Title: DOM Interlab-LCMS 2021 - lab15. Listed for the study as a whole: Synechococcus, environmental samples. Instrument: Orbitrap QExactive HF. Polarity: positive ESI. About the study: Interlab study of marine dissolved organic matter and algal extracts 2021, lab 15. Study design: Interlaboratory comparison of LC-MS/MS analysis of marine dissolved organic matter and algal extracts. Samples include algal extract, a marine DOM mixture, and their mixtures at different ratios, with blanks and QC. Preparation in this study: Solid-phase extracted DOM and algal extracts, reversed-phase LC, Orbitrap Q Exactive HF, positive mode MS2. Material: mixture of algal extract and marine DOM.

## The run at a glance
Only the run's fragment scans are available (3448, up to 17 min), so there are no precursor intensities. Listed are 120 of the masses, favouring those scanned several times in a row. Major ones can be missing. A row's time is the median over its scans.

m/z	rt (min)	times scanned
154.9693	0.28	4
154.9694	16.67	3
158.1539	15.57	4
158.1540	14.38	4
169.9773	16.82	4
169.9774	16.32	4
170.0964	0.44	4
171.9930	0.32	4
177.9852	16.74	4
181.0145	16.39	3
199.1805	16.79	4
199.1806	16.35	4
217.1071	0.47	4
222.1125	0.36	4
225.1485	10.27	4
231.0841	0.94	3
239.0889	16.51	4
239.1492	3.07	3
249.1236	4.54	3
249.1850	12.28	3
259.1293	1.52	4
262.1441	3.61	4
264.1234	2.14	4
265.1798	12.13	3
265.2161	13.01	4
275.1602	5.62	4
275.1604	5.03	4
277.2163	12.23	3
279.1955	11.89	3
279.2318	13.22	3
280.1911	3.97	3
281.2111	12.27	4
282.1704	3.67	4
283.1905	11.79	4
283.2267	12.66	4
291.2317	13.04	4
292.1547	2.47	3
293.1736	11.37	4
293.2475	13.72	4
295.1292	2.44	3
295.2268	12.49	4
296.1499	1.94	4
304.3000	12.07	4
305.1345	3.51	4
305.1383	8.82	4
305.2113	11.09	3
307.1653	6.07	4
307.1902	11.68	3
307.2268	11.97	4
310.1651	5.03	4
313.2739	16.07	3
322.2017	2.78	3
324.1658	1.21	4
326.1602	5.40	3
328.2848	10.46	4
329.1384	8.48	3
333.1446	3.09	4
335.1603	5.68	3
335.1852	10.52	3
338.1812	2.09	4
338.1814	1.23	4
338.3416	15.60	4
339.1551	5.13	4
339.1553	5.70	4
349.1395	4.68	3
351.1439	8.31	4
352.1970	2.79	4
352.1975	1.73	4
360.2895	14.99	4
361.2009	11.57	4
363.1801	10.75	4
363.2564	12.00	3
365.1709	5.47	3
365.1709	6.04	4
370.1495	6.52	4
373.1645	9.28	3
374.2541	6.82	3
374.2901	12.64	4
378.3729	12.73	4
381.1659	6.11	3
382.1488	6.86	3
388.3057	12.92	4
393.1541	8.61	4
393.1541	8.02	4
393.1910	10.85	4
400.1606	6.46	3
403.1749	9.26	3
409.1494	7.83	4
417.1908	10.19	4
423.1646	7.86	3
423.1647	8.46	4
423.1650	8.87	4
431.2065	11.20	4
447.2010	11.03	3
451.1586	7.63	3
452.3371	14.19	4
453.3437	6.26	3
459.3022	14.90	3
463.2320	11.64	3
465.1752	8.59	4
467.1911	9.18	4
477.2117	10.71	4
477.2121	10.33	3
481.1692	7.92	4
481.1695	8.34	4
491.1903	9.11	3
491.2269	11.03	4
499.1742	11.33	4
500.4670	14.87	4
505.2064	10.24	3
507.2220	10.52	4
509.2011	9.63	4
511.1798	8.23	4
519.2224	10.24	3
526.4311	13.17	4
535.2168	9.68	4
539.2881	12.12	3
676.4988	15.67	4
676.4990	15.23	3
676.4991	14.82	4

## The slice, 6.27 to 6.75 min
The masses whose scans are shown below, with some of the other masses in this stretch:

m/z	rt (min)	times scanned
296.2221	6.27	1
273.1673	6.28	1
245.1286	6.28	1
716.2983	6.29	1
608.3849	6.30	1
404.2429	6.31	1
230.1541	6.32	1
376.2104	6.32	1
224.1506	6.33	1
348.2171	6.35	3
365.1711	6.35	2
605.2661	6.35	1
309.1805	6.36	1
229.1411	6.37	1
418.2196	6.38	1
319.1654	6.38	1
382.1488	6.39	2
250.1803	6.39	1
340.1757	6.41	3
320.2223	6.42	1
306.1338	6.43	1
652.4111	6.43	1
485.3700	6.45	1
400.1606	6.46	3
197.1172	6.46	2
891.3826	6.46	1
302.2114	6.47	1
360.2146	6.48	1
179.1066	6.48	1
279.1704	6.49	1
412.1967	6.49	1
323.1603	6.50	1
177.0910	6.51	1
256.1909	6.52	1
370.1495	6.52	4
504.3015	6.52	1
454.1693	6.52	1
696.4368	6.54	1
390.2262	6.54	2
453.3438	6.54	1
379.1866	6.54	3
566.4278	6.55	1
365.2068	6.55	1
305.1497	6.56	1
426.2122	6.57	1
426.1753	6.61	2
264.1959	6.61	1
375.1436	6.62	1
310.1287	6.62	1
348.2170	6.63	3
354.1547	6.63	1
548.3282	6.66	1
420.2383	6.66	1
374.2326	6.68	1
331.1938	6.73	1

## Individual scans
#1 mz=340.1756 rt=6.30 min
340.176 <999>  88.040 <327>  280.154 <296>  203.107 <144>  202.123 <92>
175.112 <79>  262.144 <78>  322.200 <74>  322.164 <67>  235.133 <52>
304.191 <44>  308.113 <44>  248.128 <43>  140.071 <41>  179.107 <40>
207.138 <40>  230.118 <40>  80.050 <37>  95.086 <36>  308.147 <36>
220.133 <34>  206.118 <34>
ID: The ion is C17H26NO6+.
Annotated peaks:
- 80.050 C5H6N+
- 88.040 C3H6NO2+
- 95.086 C7H11+
- 140.071 C7H10NO2+
- 175.112 C12H15O+ (loss of C5H11NO5)
- 179.107 C11H15O2+ (loss of C6H11NO4)
- 202.123 C13H16NO+ (loss of C4H10O5)
- 203.107 C13H15O2+ (loss of C4H11NO4)
- 206.118 C12H16NO2+ (loss of C5H10O4)
- 207.138 C13H19O2+ (loss of C4H7NO4)
- 220.133 C13H18NO2+ (loss of C4H8O4)
- 230.118 C14H16NO2+
- 235.133 C14H19O3+ (loss of C3H7NO3)
- 248.128 C14H18NO3+ (loss of C3H8O3)
- 262.144 C15H20NO3+ (loss of C2H6O3)
- 280.154 C15H22NO4+ (loss of C2H4O2)
- 340.176 C17H26NO6+ precursor

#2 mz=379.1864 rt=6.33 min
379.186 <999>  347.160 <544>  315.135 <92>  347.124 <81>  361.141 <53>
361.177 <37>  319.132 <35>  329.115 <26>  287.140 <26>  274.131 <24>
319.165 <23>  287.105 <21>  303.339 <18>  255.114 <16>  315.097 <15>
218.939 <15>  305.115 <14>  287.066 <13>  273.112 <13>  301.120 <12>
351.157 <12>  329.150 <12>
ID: Mass differences fit CH4O to 347.160. Tentative formulas, best first: C19H27N2O6+ 0.62. Top candidate: [M+H]+ of C19H26N2O6. Under C19H27N2O6+: assigned product ions: 361.177 C19H25N2O5+, 347.160 C18H23N2O5+, 319.165 C17H23N2O4+, 315.135 C17H19N2O4+, 287.140 C16H19N2O3+. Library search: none.

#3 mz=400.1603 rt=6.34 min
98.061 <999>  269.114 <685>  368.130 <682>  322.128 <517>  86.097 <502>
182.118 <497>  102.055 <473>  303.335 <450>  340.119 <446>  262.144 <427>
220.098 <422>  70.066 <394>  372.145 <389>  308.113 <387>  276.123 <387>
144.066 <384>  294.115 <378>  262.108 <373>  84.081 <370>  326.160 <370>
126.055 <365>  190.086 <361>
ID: Ion formula probably C18H26NO9+.
Annotated peaks:
- 70.066 C4H8N+
- 84.081 C5H10N+
- 86.097 C5H12N+
- 98.061 C5H8NO+
- 102.055 C4H8NO2+
- 126.055 C6H8NO2+
- 144.066 C6H10NO3+
- 182.118 C10H16NO2+
- 190.086 C11H12NO2+
- 220.098 C12H14NO3+ (loss of C6H12O6)
- 262.108 C14H16NO4+ (loss of C4H10O5)
- 262.144 C15H20NO3+ (loss of C3H6O6)
- 276.123 C15H18NO4+ (loss of C3H8O5)
- 308.113 C15H18NO6+ (loss of C3H8O3)
- 322.128 C16H20NO6+ (loss of C2H6O3)
- 326.160 C16H24NO6+ (loss of C2H2O3)

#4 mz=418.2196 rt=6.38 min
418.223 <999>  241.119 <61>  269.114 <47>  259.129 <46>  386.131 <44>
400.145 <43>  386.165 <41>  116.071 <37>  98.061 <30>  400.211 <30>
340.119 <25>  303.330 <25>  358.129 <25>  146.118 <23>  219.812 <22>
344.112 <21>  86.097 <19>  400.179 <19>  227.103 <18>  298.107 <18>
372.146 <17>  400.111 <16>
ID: Fragments with one fitting formula: 146.118 C7H16NO2+, 116.071 C5H10NO2+, 98.061 C5H8NO+, 86.097 C5H12N+. No confident formula. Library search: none.

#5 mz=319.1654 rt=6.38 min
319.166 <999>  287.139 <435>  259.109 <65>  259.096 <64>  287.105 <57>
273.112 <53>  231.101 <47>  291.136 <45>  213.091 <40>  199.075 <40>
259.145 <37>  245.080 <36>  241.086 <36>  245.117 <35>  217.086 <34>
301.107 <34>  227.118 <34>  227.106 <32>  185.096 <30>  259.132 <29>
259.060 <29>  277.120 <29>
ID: Formula only (level 4): C17H22N2O4, [M+H]+.
Annotated peaks:
- 185.096 C13H13O+ (loss of C4H10N2O3)
- 199.075 C13H11O2+ (loss of C4H12N2O2)
- 213.091 C14H13O2+ (loss of C3H10N2O2)
- 217.086 C13H13O3+ (loss of C4H10N2O)
- 227.106 C15H15O2+ (loss of C2H8N2O2)
- 227.118 C14H15N2O+ (loss of C3H8O3)
- 231.101 C14H15O3+ (loss of C3H8N2O)
- 241.086 C15H13O3+
- 245.080 C14H13O4+ (loss of C3H10N2)
- 245.117 C15H17O3+ (loss of C2H6N2O)
- 259.096 C15H15O4+ (loss of C2H8N2)
- 259.109 C14H15N2O3+ (loss of C3H8O)
- 259.145 C15H19N2O2+ (loss of C2H4O2)
- 273.112 C16H17O4+ (loss of CH6N2)
- 277.120 C14H17N2O4+ (loss of C3H6)
- 287.139 C16H19N2O3+ (loss of CH4O)
- 319.166 C17H23N2O4+ precursor

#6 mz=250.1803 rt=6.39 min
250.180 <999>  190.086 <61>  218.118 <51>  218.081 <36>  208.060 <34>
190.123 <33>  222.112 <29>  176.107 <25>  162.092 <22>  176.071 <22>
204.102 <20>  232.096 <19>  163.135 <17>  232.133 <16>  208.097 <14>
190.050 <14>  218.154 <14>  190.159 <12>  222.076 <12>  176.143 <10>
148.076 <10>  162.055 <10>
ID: Ion formula probably C15H24NO2+.

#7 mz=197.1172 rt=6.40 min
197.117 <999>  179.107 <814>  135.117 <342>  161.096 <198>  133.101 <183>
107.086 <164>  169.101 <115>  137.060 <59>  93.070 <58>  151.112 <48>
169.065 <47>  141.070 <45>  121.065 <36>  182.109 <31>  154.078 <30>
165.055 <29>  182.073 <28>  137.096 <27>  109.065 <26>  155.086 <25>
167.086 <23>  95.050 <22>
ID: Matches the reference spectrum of Loliolide. Formula C11H16O3, ion [M+H]+, structure CC1(C)CC(O)CC2(C)OC(=O)C=C12.
Annotated peaks:
- 93.070 C7H9+ (loss of C4H8O3)
- 95.050 C6H7O+ (loss of C5H10O2)
- 107.086 C8H11+ (loss of C3H6O3)
- 109.065 C7H9O+ (loss of C4H8O2)
- 121.065 C8H9O+ (loss of C3H8O2)
- 133.101 C10H13+ (loss of CH2O2 + H2O)
- 135.117 C10H15+ (loss of CH2O3)
- 137.060 C8H9O2+ (loss of C3H8O)
- 137.096 C9H13O+ (loss of C2H4O2)
- 151.112 C10H15O+ (loss of CH2O2)
- 161.096 C11H13O+ (loss of 2 H2O)
- 179.107 C11H15O2+ (loss of H2O)
- 197.117 C11H17O3+ precursor

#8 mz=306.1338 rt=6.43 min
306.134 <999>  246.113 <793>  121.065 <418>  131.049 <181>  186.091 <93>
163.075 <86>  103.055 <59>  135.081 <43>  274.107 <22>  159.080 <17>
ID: The ion is C16H20NO5+. Likely class: Carboxylic acids and derivatives.
Annotated peaks:
- 103.055 C8H7+
- 121.065 C8H9O+ (loss of C8H11NO4)
- 131.049 C9H7O+ (loss of C7H13NO4)
- 135.081 C9H11O+ (loss of C7H9NO4)
- 163.075 C10H11O2+ (loss of C6H9NO3)
- 186.091 C12H12NO+ (loss of C4H8O4)
- 246.113 C14H16NO3+ (loss of C2H4O2)
- 306.134 C16H20NO5+ precursor

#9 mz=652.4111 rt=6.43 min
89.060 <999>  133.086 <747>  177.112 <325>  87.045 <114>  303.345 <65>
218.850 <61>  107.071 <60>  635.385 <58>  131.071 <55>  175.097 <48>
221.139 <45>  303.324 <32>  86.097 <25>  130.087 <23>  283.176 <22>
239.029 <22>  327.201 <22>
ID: Tentative: HO-PEG14-OH (C28H58O15, [M+NH4]+), OCCOCCOCCOCCOCCOCCOCCOCCOCCOCCOCCOCCOCCOCCO, or a close isomer.
Annotated peaks:
- 87.045 C4H7O2+
- 89.060 C4H9O2+
- 131.071 C6H11O3+
- 133.086 C6H13O3+
- 175.097 C8H15O4+
- 177.112 C8H17O4+
- 221.139 C10H21O5+
- 635.385 C28H59O15+ (loss of NH3)

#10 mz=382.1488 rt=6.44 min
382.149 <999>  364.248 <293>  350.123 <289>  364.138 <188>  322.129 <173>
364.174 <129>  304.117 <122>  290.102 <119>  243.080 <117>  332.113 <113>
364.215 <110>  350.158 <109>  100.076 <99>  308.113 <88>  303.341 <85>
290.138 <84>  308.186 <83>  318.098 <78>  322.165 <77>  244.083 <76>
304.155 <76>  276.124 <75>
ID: Mass differences fit CH4O to 350.123, C2H4O2 to 322.129. Fragments with one fitting formula: 100.076 C5H10NO+. No confident formula. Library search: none.

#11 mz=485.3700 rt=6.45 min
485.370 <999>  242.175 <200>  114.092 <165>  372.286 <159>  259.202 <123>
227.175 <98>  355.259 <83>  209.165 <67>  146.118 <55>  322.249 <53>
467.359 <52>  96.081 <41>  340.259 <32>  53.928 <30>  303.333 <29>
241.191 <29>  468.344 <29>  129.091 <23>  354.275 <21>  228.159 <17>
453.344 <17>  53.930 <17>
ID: Ion C25H49N4O5+, likely [M+H]+ of C25H48N4O5; structure open.
Annotated peaks:
- 96.081 C6H10N+
- 114.092 C6H12NO+
- 129.091 C7H13O2+
- 146.118 C7H16NO2+
- 209.165 C12H21N2O+
- 227.175 C12H23N2O2+
- 228.159 C12H22NO3+
- 241.191 C13H25N2O2+
- 242.175 C13H24NO3+
- 259.202 C13H27N2O3+
- 322.249 C18H32N3O2+ (loss of C7H17NO3)
- 340.259 C18H34N3O3+ (loss of C7H15NO2)
- 354.275 C19H36N3O3+ (loss of C6H13NO2)
- 355.259 C19H35N2O4+ (loss of C6H14N2O)
- 372.286 C19H38N3O4+ (loss of C6H11NO)
- 453.344 C24H45N4O4+ (loss of CH4O)
- 467.359 C25H47N4O4+ (loss of H2O)
- 468.344 C25H46N3O5+ (loss of NH3)
- 485.370 C25H49N4O5+ precursor
Ranked candidates for C25H48N4O5 [M+H]+:
- COC(=O)CCCCCNC(=O)CCCCCNC(=O)CCCCCNC(=O)CCCCCN (in silico), p=21%
- other, p=79%

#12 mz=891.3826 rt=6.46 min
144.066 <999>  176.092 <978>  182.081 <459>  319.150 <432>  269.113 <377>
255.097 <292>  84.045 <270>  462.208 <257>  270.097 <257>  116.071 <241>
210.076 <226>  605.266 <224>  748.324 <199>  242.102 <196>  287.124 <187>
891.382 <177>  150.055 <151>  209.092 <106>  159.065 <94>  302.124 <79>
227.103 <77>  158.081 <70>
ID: Fragments with one fitting formula: 158.081 C7H12NO3+, 144.066 C6H10NO3+, 116.071 C5H10NO2+, 84.045 C4H6NO+. No confident formula. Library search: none.

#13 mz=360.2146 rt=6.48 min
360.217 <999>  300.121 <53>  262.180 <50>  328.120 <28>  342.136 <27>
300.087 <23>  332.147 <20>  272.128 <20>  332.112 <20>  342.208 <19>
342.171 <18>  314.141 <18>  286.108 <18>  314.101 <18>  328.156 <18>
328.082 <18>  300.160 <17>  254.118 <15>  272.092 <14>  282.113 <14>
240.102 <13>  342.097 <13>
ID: No confident formula. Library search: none.

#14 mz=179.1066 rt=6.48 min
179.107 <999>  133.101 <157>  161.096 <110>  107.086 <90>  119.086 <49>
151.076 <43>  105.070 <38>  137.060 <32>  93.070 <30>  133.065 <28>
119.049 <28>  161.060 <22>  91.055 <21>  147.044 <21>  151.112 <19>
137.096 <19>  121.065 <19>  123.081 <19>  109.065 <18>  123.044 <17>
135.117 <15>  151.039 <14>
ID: Elutes with scan 7, and the two masses fit one molecule, C11H16O3, as [M+H]+ there and [M+H-H2O]+ here. The ion is then C11H15O2+.
Annotated peaks:
- 91.055 C7H7+ (loss of C4H8O2)
- 93.070 C7H9+ (loss of C4H6O2)
- 105.070 C8H9+ (loss of C3H6O2)
- 107.086 C8H11+ (loss of C3H4O2)
- 109.065 C7H9O+ (loss of C4H6O)
- 119.049 C8H7O+ (loss of C3H8O)
- 119.086 C9H11+ (loss of C2H4O2)
- 121.065 C8H9O+ (loss of C3H6O)
- 123.044 C7H7O2+ (loss of C4H8)
- 123.081 C8H11O+ (loss of C3H4O)
- 133.065 C9H9O+ (loss of C2H6O)
- 133.101 C10H13+ (loss of CH2O2)
- 135.117 C10H15+ (loss of CO2)
- 137.060 C8H9O2+ (loss of C3H6)
- 137.096 C9H13O+ (loss of C2H2O)
- 151.076 C9H11O2+ (loss of C2H4)
- 151.112 C10H15O+ (loss of CO)
- 161.096 C11H13O+ (loss of H2O)
- 179.107 C11H15O2+ precursor

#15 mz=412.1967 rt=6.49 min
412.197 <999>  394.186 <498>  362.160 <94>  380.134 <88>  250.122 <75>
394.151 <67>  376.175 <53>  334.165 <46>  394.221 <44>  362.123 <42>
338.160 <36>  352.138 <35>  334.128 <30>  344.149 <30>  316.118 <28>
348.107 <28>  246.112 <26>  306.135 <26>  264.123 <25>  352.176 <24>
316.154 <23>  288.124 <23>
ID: Ion formula probably C20H30NO8+.
Annotated peaks:
- 246.112 C14H16NO3+ (loss of C6H14O5)
- 250.122 C17H16NO+
- 264.123 C14H18NO4+ (loss of C6H12O4)
- 306.135 C16H20NO5+ (loss of C4H10O3)
- 316.118 C17H18NO5+
- 316.154 C18H22NO4+
- 334.165 C18H24NO5+ (loss of C2H6O3)
- 338.160 C17H24NO6+ (loss of C3H6O2)
- 344.149 C19H22NO5+
- 352.138 C17H22NO7+ (loss of C3H8O)
- 352.176 C18H26NO6+ (loss of C2H4O2)
- 362.160 C19H24NO6+
- 376.175 C20H26NO6+ (loss of 2 H2O)
- 394.186 C20H28NO7+ (loss of H2O)
- 412.197 C20H30NO8+ precursor

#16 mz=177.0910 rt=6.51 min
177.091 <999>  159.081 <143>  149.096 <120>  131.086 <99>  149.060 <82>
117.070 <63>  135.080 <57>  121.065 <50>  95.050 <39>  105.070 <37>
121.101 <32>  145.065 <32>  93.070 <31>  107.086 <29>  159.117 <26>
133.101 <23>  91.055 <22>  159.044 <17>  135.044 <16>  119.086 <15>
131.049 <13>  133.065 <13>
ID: The ion is C11H13O2+.
Annotated peaks:
- 91.055 C7H7+ (loss of C4H6O2)
- 93.070 C7H9+ (loss of C4H4O2)
- 95.050 C6H7O+ (loss of C5H6O)
- 105.070 C8H9+ (loss of C3H4O2)
- 107.086 C8H11+ (loss of C3H2O2)
- 117.070 C9H9+ (loss of C2H4O2)
- 119.086 C9H11+ (loss of C2H2O2)
- 121.065 C8H9O+ (loss of C3H4O)
- 121.101 C9H13+ (loss of C2O2)
- 131.049 C9H7O+ (loss of C2H6O)
- 131.086 C10H11+ (loss of CH2O2)
- 133.065 C9H9O+ (loss of C2H4O)
- 133.101 C10H13+ (loss of CO2)
- 135.044 C8H7O2+ (loss of C3H6)
- 135.080 C9H11O+ (loss of C2H2O)
- 145.065 C10H9O+ (loss of CH4O)
- 149.060 C9H9O2+ (loss of C2H4)
- 149.096 C10H13O+ (loss of CO)
- 159.081 C11H11O+ (loss of H2O)
- 177.091 C11H13O2+ precursor

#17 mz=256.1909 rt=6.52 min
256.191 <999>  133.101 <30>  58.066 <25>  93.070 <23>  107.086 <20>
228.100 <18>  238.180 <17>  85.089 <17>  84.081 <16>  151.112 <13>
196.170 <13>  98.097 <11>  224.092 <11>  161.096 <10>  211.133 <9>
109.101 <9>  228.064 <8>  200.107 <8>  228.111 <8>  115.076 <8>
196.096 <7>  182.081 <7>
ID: The ion is C14H26NO3+.
Annotated peaks:
- 58.066 C3H8N+ (loss of C11H18O3)
- 84.081 C5H10N+ (loss of C9H16O3)
- 93.070 C7H9+ (loss of C7H17NO3)
- 98.097 C6H12N+ (loss of C8H14O3)
- 107.086 C8H11+ (loss of C6H15NO3)
- 109.101 C8H13+ (loss of C6H13NO3)
- 115.076 C6H11O2+ (loss of C8H15NO)
- 133.101 C10H13+
- 151.112 C10H15O+ (loss of C4H11NO2)
- 161.096 C11H13O+
- 196.170 C12H22NO+ (loss of C2H4O2)
- 211.133 C12H19O3+ (loss of C2H7N)
- 238.180 C14H24NO2+ (loss of H2O)
- 256.191 C14H26NO3+ precursor

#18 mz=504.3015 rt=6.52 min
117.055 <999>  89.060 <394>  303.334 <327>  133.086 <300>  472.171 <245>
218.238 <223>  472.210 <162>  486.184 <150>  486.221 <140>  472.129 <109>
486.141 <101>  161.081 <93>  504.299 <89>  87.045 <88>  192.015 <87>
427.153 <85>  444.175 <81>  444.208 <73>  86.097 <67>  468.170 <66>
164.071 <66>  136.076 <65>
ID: The ion is C21H46NO12+.
Annotated peaks:
- 87.045 C4H7O2+
- 89.060 C4H9O2+
- 117.055 C5H9O3+
- 133.086 C6H13O3+
- 161.081 C7H13O4+
- 164.071 C9H10NO2+
- 192.015 C5H6NO7+
- 504.299 C21H46NO12+ precursor
Ranked candidates for C21H42O12 [M+NH4]+:
- O=C(O)CCOCCOCCOCCOCCOCCOCCOCCOCCOCCO, p=13%
- COC(=O)COCCOCCOCCOCCOCCOCCOCCOCCOCCO, p=4%
- other, p=83%

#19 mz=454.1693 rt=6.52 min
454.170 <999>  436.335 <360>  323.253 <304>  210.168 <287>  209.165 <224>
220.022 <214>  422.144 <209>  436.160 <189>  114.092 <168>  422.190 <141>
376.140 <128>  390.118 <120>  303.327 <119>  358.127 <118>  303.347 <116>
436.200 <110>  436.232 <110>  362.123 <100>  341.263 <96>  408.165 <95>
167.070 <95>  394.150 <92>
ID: Mass differences fit H2O to 436.160, CH4O to 422.144, CH2O2 to 408.165, C2H4O2 to 394.150. Fragments with one fitting formula: 114.092 C6H12NO+. No confident formula. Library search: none.

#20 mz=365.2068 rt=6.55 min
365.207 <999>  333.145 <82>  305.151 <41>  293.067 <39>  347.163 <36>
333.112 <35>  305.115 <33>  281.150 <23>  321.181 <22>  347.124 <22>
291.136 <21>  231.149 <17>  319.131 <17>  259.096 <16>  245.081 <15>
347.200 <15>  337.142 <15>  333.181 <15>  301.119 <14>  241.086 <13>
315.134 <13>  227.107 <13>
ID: Mass differences fit CH4O to 333.181. No confident formula. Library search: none.

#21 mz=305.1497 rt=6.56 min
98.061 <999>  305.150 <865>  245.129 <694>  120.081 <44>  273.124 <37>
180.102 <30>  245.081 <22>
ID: The ion is C16H21N2O4+.
Annotated peaks:
- 98.061 C5H8NO+
- 120.081 C8H10N+ (loss of C8H11NO4)
- 245.129 C14H17N2O2+ (loss of C2H4O2)
- 305.150 C16H21N2O4+ precursor
Ranked candidates:
- CNC(CCC(=O)O)C(=O)NC(Cc1ccccc1)C(=O)OC as [M+H-H2O]+, p=9%
- COC(=O)C(Cc1ccccc1)NC(=O)C1CCCN1C=O as [M+H]+, p=9%
- COC(=O)C(Cc1ccccc1)NC(=O)C1CCC(=O)N1C as [M+H]+ (in silico), p=6%
- other, p=76%

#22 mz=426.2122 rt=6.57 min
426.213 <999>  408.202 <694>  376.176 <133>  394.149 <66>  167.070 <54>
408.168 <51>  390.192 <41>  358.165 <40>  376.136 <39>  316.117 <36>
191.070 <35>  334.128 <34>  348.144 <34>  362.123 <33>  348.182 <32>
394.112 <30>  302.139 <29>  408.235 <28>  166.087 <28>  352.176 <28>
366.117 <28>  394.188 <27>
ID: Ion formula probably C21H32NO8+.
Annotated peaks:
- 166.087 C9H12NO2+
- 167.070 C9H11O3+
- 191.070 C11H11O3+
- 348.144 C18H22NO6+
- 348.182 C19H26NO5+ (loss of C2H6O3)
- 352.176 C18H26NO6+ (loss of C3H6O2)
- 358.165 C20H24NO5+
- 376.176 C20H26NO6+
- 390.192 C21H28NO6+ (loss of 2 H2O)
- 408.202 C21H30NO7+ (loss of H2O)
- 426.213 C21H32NO8+ precursor

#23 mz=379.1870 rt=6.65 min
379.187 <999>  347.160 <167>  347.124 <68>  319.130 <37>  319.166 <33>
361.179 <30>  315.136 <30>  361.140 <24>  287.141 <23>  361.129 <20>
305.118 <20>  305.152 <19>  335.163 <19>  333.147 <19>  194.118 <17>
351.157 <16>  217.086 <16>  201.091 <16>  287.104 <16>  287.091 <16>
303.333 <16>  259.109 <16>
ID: Mass differences fit C2H6O to 333.147, C2H4O2 to 319.166. No confident formula. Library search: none.

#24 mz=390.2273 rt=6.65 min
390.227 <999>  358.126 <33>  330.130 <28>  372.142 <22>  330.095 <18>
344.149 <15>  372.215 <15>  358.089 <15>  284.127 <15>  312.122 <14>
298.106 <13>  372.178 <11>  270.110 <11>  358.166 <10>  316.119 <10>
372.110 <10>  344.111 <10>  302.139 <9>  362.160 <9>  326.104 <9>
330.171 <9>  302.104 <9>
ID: No confident formula. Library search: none.

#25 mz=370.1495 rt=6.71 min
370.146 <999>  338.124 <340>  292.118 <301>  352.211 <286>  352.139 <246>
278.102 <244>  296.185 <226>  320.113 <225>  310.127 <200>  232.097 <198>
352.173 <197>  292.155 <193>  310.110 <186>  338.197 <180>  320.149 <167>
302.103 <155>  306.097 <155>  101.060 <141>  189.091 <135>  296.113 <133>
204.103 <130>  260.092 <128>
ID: Ion C17H24NO8+, likely [M+H]+ of C17H23NO8; structure open.
Annotated peaks:
- 101.060 C5H9O2+
- 189.091 C12H13O2+ (loss of C5H11NO6)
- 204.103 C12H14NO2+ (loss of C5H10O6)
- 232.097 C13H14NO3+ (loss of C4H10O5)
- 260.092 C14H14NO4+
- 278.102 C14H16NO5+ (loss of C3H8O3)
- 292.118 C15H18NO5+ (loss of C2H6O3)
- 292.155 C16H22NO4+ (loss of CH2O4)
- 296.113 C14H18NO6+ (loss of C3H6O2)
- 302.103 C16H16NO5+
- 306.097 C15H16NO6+
- 320.113 C16H18NO6+
- 338.124 C16H20NO7+ (loss of CH4O)
- 352.139 C17H22NO7+ (loss of H2O)
- 370.146 C17H24NO8+ precursor

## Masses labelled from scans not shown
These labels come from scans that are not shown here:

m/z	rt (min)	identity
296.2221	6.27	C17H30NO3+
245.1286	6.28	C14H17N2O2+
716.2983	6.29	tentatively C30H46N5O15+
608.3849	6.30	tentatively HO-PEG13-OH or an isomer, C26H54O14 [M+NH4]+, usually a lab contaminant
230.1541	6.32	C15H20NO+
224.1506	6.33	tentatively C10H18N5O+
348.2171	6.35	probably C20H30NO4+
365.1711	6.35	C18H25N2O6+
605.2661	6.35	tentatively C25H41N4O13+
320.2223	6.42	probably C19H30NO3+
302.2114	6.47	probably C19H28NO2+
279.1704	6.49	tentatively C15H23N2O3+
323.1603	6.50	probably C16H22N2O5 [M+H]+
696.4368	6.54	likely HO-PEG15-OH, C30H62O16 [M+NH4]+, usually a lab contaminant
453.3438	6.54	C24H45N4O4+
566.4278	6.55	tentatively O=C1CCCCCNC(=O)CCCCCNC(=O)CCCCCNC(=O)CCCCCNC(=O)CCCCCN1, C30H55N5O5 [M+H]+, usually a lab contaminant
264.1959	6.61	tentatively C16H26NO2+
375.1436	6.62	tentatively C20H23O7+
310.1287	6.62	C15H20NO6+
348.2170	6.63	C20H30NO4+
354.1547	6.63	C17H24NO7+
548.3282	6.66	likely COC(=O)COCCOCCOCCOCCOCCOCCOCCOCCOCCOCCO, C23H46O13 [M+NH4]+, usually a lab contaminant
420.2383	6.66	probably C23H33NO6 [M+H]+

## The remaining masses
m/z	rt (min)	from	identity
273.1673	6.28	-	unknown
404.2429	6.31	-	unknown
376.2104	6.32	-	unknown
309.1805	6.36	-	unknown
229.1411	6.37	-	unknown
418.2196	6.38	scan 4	unknown
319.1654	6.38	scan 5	probably C17H22N2O4 [M+H]+
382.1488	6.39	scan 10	unknown
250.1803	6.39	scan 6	tentatively C15H24NO2+
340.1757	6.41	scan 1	C17H26NO6+
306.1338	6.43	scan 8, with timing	probably [M+H-NH3]+ of the molecule that gives 323.1603 (C16H22N2O5)
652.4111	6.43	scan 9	tentatively HO-PEG14-OH or an isomer, C28H58O15 [M+NH4]+, usually a lab contaminant
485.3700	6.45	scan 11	probably C25H48N4O5 [M+H]+
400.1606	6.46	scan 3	tentatively C18H26NO9+
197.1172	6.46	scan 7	putatively Loliolide, C11H16O3 [M+H]+
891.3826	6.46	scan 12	unknown
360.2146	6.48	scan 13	unknown
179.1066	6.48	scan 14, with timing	probably [M+H-H2O]+ of the molecule that gives 197.1172 (putatively Loliolide)
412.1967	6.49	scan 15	tentatively C20H30NO8+
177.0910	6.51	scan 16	C11H13O2+
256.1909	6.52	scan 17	C14H26NO3+
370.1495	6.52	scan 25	probably C17H23NO8 [M+H]+
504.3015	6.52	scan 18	C21H46NO12+
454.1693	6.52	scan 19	unknown
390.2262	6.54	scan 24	unknown
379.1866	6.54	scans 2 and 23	unknown
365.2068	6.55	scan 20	unknown
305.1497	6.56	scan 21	C16H21N2O4+
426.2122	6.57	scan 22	tentatively C21H32NO8+
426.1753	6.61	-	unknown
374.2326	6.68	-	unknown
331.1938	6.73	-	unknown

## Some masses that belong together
- At 6.46 min, 2 masses probably come from one molecule, putatively Loliolide (C11H16O3): 197.1172 [M+H]+ and 179.1066 [M+H-H2O]+.
- At 6.50 min, 2 masses probably come from one molecule, C16H22N2O5: 323.1603 [M+H]+ and 306.1338 [M+H-NH3]+.